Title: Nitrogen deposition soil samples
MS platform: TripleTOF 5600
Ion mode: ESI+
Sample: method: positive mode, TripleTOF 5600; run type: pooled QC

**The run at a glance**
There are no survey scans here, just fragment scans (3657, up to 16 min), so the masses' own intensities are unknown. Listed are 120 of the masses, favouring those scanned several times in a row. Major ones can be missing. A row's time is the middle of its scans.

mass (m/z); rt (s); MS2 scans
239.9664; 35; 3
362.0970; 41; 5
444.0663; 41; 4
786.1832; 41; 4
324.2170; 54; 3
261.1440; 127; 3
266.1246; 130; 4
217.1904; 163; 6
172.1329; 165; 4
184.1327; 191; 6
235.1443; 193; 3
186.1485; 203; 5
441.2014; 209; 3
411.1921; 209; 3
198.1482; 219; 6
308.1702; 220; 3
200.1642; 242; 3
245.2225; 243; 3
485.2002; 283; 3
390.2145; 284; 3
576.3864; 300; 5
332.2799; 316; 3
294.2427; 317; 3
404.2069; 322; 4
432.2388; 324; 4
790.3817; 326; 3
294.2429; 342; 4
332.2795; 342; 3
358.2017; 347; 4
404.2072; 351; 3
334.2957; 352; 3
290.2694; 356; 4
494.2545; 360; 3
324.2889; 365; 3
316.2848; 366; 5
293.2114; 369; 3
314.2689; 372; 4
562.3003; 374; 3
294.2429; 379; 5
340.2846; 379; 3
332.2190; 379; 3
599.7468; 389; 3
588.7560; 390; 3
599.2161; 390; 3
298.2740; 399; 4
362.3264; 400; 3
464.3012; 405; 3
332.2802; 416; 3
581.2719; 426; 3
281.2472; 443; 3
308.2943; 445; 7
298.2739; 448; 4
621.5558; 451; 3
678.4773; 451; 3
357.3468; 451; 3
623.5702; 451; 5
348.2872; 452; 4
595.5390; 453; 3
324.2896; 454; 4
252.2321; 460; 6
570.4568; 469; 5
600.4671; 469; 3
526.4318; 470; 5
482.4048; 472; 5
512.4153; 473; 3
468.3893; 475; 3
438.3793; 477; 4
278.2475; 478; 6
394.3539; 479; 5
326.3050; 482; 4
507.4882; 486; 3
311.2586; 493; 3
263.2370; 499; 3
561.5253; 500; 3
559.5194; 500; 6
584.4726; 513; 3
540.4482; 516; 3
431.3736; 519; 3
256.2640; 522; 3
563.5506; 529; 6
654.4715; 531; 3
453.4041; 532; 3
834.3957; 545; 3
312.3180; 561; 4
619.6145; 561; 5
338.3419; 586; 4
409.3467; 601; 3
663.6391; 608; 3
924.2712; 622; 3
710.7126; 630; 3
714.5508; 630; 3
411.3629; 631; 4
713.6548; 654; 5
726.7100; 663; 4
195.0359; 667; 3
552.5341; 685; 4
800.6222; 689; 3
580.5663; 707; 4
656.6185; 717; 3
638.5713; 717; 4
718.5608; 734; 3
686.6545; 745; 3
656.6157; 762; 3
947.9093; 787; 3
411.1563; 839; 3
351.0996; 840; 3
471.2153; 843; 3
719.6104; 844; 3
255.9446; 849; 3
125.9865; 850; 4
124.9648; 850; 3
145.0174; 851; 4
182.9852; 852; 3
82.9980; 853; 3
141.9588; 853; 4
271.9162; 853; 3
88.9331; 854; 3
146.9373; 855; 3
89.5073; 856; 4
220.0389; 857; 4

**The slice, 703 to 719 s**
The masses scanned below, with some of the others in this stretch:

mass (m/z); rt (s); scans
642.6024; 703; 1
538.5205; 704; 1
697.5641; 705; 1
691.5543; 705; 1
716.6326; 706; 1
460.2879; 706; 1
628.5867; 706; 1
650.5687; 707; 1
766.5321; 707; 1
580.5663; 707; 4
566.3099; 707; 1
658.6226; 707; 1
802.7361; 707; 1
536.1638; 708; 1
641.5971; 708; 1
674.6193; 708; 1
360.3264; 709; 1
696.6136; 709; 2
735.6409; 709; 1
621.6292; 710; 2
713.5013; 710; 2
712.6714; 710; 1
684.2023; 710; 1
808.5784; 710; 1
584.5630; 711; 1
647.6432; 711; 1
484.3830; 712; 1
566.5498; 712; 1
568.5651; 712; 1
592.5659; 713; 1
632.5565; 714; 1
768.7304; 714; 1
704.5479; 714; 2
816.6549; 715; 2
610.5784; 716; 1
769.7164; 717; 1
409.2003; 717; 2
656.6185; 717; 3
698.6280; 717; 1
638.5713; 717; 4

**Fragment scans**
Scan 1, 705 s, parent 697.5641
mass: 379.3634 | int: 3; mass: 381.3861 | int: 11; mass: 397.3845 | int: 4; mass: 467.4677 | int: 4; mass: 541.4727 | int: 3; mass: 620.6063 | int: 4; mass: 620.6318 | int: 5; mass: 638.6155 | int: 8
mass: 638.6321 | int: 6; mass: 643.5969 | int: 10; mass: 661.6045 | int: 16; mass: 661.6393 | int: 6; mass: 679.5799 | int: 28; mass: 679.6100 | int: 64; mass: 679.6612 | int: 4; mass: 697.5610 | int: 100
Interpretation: Reads as inorganic or metal-containing ion. A better scan would help confirm this.

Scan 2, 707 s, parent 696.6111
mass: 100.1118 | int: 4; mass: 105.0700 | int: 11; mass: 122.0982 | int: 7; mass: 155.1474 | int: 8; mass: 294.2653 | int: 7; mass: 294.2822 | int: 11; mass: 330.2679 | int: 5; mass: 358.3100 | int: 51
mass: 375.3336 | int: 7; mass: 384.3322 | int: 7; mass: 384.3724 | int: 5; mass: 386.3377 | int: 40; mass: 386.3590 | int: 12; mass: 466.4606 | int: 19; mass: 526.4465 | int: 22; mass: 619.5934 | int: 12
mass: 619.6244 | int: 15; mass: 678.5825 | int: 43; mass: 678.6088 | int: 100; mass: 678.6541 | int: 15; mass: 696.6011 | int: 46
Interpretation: Best ion formula, uncertain: C42H82NO6+. A better scan would help confirm this.
Assigned peaks: m/z 678.5825 C42H78O6+•; m/z 526.4465 C31H60NO5+; m/z 466.4606 C30H60NO2+; m/z 358.3100 C24H40NO+; m/z 105.0700 C8H9+; m/z 100.1118 C6H14N+

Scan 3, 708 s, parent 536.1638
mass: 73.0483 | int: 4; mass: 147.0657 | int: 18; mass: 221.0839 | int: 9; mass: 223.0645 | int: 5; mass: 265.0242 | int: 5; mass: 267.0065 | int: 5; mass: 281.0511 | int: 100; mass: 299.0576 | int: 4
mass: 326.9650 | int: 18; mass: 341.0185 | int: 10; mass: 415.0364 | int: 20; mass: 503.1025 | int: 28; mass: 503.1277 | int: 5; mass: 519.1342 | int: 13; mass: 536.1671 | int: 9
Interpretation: Reads as siloxane background ion.

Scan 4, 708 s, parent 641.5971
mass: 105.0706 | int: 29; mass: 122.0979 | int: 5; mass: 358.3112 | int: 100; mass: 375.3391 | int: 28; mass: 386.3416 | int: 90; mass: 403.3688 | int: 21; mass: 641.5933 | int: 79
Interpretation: Ion C42H77N2O2+, likely [M+H]+ of C42H76N2O2; structure open.
Structure candidates for C42H76N2O2 [M+H]+, most likely first: CCCCCCCCCCCCCCCCCC(=O)NCc1cccc(CNC(=O)CCCCCCCCCCCCCCC)c1 (in silico) 21%; not listed 79%
Assigned peaks: m/z 641.5933 precursor; m/z 403.3688 C26H47N2O+; m/z 386.3416 C26H44NO+; m/z 375.3391 C24H43N2O+; m/z 358.3112 C24H40NO+; m/z 105.0706 C8H9+

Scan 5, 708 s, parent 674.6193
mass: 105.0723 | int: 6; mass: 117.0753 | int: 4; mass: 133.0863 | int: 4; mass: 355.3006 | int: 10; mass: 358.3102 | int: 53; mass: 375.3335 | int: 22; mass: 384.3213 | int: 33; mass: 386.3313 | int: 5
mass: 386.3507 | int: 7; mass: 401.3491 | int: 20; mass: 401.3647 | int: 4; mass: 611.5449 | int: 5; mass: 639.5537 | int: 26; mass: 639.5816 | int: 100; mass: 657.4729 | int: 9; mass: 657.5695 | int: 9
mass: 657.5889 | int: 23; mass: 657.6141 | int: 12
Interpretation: Neutral losses: H2O + NH3 to 639.5816. Formula candidates: C42H80N3O3+, score 0.47. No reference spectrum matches.

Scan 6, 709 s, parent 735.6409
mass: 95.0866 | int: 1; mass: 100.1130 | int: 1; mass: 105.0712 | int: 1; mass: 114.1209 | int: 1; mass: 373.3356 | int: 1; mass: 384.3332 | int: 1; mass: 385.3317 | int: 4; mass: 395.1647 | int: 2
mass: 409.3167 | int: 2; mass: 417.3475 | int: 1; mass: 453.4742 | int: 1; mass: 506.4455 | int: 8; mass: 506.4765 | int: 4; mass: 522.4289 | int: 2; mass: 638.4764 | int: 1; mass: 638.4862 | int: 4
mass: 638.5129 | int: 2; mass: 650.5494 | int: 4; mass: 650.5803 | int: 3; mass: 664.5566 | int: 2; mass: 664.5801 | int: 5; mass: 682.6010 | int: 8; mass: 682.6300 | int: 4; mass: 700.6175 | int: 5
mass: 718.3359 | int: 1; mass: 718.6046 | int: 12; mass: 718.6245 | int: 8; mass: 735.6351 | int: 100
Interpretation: Fragments with one fitting formula: 100.1130 C6H14N+, 95.0866 C7H11+. Formula: undetermined. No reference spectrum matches.

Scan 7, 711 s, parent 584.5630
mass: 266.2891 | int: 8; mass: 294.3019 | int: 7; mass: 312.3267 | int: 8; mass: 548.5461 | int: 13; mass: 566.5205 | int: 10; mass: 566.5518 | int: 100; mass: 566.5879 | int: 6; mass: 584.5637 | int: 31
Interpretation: A weak lead: Cer 36:0;O3, C36H73NO4, [M+H]+.
Assigned peaks: m/z 584.5637 precursor; m/z 566.5518 C36H72NO3+; m/z 312.3267 C20H42NO+

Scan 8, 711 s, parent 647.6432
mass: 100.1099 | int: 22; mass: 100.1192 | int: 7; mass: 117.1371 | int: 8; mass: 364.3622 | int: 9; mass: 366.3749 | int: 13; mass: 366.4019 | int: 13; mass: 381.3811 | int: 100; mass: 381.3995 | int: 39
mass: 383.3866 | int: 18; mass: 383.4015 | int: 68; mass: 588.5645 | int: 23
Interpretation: Best ion formula, uncertain: C42H83N2O2+. A better scan would help confirm this.

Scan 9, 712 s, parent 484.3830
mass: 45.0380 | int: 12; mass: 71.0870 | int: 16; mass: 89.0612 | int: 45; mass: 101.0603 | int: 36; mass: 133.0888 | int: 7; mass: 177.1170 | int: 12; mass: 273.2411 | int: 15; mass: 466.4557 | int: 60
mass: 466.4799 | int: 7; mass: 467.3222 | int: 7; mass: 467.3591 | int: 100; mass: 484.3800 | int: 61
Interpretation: Neutral losses: NH3 to 467.3591. Fragments with one fitting formula: 101.0603 C5H9O2+. Formula: undetermined. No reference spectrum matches.

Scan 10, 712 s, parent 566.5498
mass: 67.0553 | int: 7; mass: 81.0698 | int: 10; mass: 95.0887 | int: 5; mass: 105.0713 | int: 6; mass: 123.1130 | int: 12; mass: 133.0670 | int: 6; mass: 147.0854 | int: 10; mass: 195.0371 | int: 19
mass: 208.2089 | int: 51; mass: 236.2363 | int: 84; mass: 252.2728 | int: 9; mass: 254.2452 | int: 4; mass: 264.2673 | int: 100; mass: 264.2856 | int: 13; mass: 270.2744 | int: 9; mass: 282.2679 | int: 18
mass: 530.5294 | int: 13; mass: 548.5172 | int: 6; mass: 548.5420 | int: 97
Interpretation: Likely the lipid Cer 36:1;O2 (C36H71NO3, [M+H]+). A better scan would help confirm this.
Assigned peaks: m/z 548.5420 C36H70NO2+; m/z 530.5294 C36H68NO+; m/z 264.2673 C18H34N+; m/z 236.2363 C16H30N+; m/z 81.0698 C6H9+; m/z 67.0553 C5H7+

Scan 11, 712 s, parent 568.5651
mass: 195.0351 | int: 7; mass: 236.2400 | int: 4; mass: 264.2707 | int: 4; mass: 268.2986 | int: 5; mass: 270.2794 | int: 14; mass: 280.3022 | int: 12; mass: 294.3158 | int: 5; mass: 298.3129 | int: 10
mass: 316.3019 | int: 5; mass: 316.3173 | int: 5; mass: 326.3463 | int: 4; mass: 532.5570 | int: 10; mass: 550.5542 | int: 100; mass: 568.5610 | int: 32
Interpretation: A weak lead: Cer 36:0;O2, C36H73NO3, [M+H]+. A better scan would help confirm this.
Assigned peaks: m/z 568.5610 precursor; m/z 550.5542 C36H72NO2+; m/z 294.3158 C20H40N+; m/z 270.2794 C17H36NO+; m/z 268.2986 C18H38N+

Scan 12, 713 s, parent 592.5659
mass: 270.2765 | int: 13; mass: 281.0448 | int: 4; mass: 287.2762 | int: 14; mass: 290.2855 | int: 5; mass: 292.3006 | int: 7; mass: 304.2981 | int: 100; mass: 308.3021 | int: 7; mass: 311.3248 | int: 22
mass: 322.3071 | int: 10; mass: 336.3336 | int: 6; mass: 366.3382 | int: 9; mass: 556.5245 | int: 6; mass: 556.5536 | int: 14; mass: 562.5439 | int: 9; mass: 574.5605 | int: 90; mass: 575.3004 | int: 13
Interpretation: Best ion formula, uncertain: C38H74NO3+. A better scan would help confirm this.

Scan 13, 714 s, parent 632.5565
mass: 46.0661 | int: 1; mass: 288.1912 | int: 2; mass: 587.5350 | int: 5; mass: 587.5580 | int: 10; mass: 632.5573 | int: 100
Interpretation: A weak lead: Cer 38:1;O3, C38H75NO4, [M+Na]+. Another ion of the same compound would help confirm this.
Assigned peaks: m/z 632.5573 precursor; m/z 587.5350 C37H72NaO3+; m/z 46.0661 C2H8N+

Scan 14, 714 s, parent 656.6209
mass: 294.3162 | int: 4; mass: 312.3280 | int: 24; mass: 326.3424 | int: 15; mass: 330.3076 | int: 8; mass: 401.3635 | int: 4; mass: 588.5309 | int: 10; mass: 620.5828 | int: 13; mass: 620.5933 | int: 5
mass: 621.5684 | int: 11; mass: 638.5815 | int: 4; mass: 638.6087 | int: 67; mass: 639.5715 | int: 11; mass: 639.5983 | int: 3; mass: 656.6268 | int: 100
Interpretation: Neutral losses: H2O to 638.6087. Formula candidates: C40H82NO5+, score 0.91. Top candidate: [M+H]+ of C40H81NO5. If C40H82NO5+: peaks explained: 638.6087 C40H80NO4+, 401.3635 C24H49O4+, 326.3424 C21H44NO+, 312.3280 C20H42NO+, 294.3162 C20H40N+. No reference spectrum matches.

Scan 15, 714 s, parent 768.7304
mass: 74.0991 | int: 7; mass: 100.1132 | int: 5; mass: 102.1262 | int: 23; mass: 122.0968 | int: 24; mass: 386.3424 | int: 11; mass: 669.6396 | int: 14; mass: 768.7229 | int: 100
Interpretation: Fragments with one fitting formula: 122.0968 C8H12N+, 100.1132 C6H14N+. Formula: undetermined. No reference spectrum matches.

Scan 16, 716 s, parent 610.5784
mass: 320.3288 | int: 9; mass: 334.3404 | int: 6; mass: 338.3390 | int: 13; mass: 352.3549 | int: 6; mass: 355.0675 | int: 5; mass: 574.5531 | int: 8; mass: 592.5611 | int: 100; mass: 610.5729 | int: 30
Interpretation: Comes out with scan 13, and together they fit one molecule, C38H75NO4, as [M+Na]+ there and [M+H]+ here. The ion is then C38H76NO4+.

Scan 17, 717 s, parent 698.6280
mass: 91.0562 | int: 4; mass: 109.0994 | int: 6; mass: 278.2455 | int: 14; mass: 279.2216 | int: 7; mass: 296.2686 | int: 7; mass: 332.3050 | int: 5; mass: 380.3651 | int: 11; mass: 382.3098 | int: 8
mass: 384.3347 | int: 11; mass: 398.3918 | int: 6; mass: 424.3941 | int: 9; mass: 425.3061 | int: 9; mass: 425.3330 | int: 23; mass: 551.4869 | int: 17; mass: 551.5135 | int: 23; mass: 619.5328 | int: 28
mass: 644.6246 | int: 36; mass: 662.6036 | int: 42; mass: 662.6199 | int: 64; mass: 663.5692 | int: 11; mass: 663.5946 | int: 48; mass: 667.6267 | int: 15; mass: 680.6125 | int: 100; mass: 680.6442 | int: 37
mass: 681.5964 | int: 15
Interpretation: Best ion formula, uncertain: C42H84NO6+. A better scan would help confirm this.

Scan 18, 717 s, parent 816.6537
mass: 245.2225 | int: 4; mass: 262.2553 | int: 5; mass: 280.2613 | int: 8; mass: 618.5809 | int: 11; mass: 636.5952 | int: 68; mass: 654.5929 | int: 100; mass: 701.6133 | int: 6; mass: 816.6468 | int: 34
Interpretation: A weak lead: HexCer 40:1;O4, C46H89NO10, [M+H]+.
Assigned peaks: m/z 816.6468 precursor; m/z 701.6133 C45H81O5+; m/z 654.5929 C44H78O3+•; m/z 636.5952 C40H78NO4+; m/z 618.5809 C40H76NO3+

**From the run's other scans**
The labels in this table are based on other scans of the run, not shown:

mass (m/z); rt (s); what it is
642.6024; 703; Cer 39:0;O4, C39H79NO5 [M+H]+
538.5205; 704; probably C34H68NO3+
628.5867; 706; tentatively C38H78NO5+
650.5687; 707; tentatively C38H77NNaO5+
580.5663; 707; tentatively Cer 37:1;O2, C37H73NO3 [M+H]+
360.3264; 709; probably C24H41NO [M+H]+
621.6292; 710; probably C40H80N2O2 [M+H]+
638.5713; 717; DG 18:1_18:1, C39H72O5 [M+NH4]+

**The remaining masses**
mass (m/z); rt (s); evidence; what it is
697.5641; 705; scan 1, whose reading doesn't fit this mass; no label
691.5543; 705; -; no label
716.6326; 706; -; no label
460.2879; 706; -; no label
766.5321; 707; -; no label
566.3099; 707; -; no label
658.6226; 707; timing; probably [M+NH4]+ of the molecule that gives 641.5971 (C42H76N2O2)
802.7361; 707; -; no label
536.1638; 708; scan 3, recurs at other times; probably a siloxane background ion (perhaps background, or a peak's tail)
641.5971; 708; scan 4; probably C42H76N2O2 [M+H]+
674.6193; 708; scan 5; no label
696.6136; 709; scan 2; tentatively C42H82NO6+
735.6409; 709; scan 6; no label
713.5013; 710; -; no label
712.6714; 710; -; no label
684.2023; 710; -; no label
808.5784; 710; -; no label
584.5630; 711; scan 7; tentatively Cer 36:0;O3, C36H73NO4 [M+H]+
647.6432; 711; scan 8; tentatively C42H83N2O2+
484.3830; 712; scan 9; no label
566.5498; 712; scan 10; likely Cer 36:1;O2, C36H71NO3 [M+H]+
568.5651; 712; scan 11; tentatively Cer 36:0;O2, C36H73NO3 [M+H]+
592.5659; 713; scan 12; tentatively C38H74NO3+
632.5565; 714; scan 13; tentatively Cer 38:1;O3, C38H75NO4 [M+Na]+
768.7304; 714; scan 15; no label
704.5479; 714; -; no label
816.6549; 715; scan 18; tentatively HexCer 40:1;O4, C46H89NO10 [M+H]+
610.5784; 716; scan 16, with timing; probably [M+H]+ of the molecule that gives 632.5565 (tentatively Cer 38:1;O3)
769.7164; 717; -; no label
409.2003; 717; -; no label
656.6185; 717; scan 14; no label
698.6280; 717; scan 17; tentatively C42H84NO6+

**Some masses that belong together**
- At 708 s, 2 masses probably come from one molecule, C42H76N2O2: 641.5971 [M+H]+ and 658.6226 [M+NH4]+.
- At 714 s, 2 masses probably come from one molecule, tentatively Cer 38:1;O3 (C38H75NO4): 632.5565 [M+Na]+ and 610.5784 [M+H]+.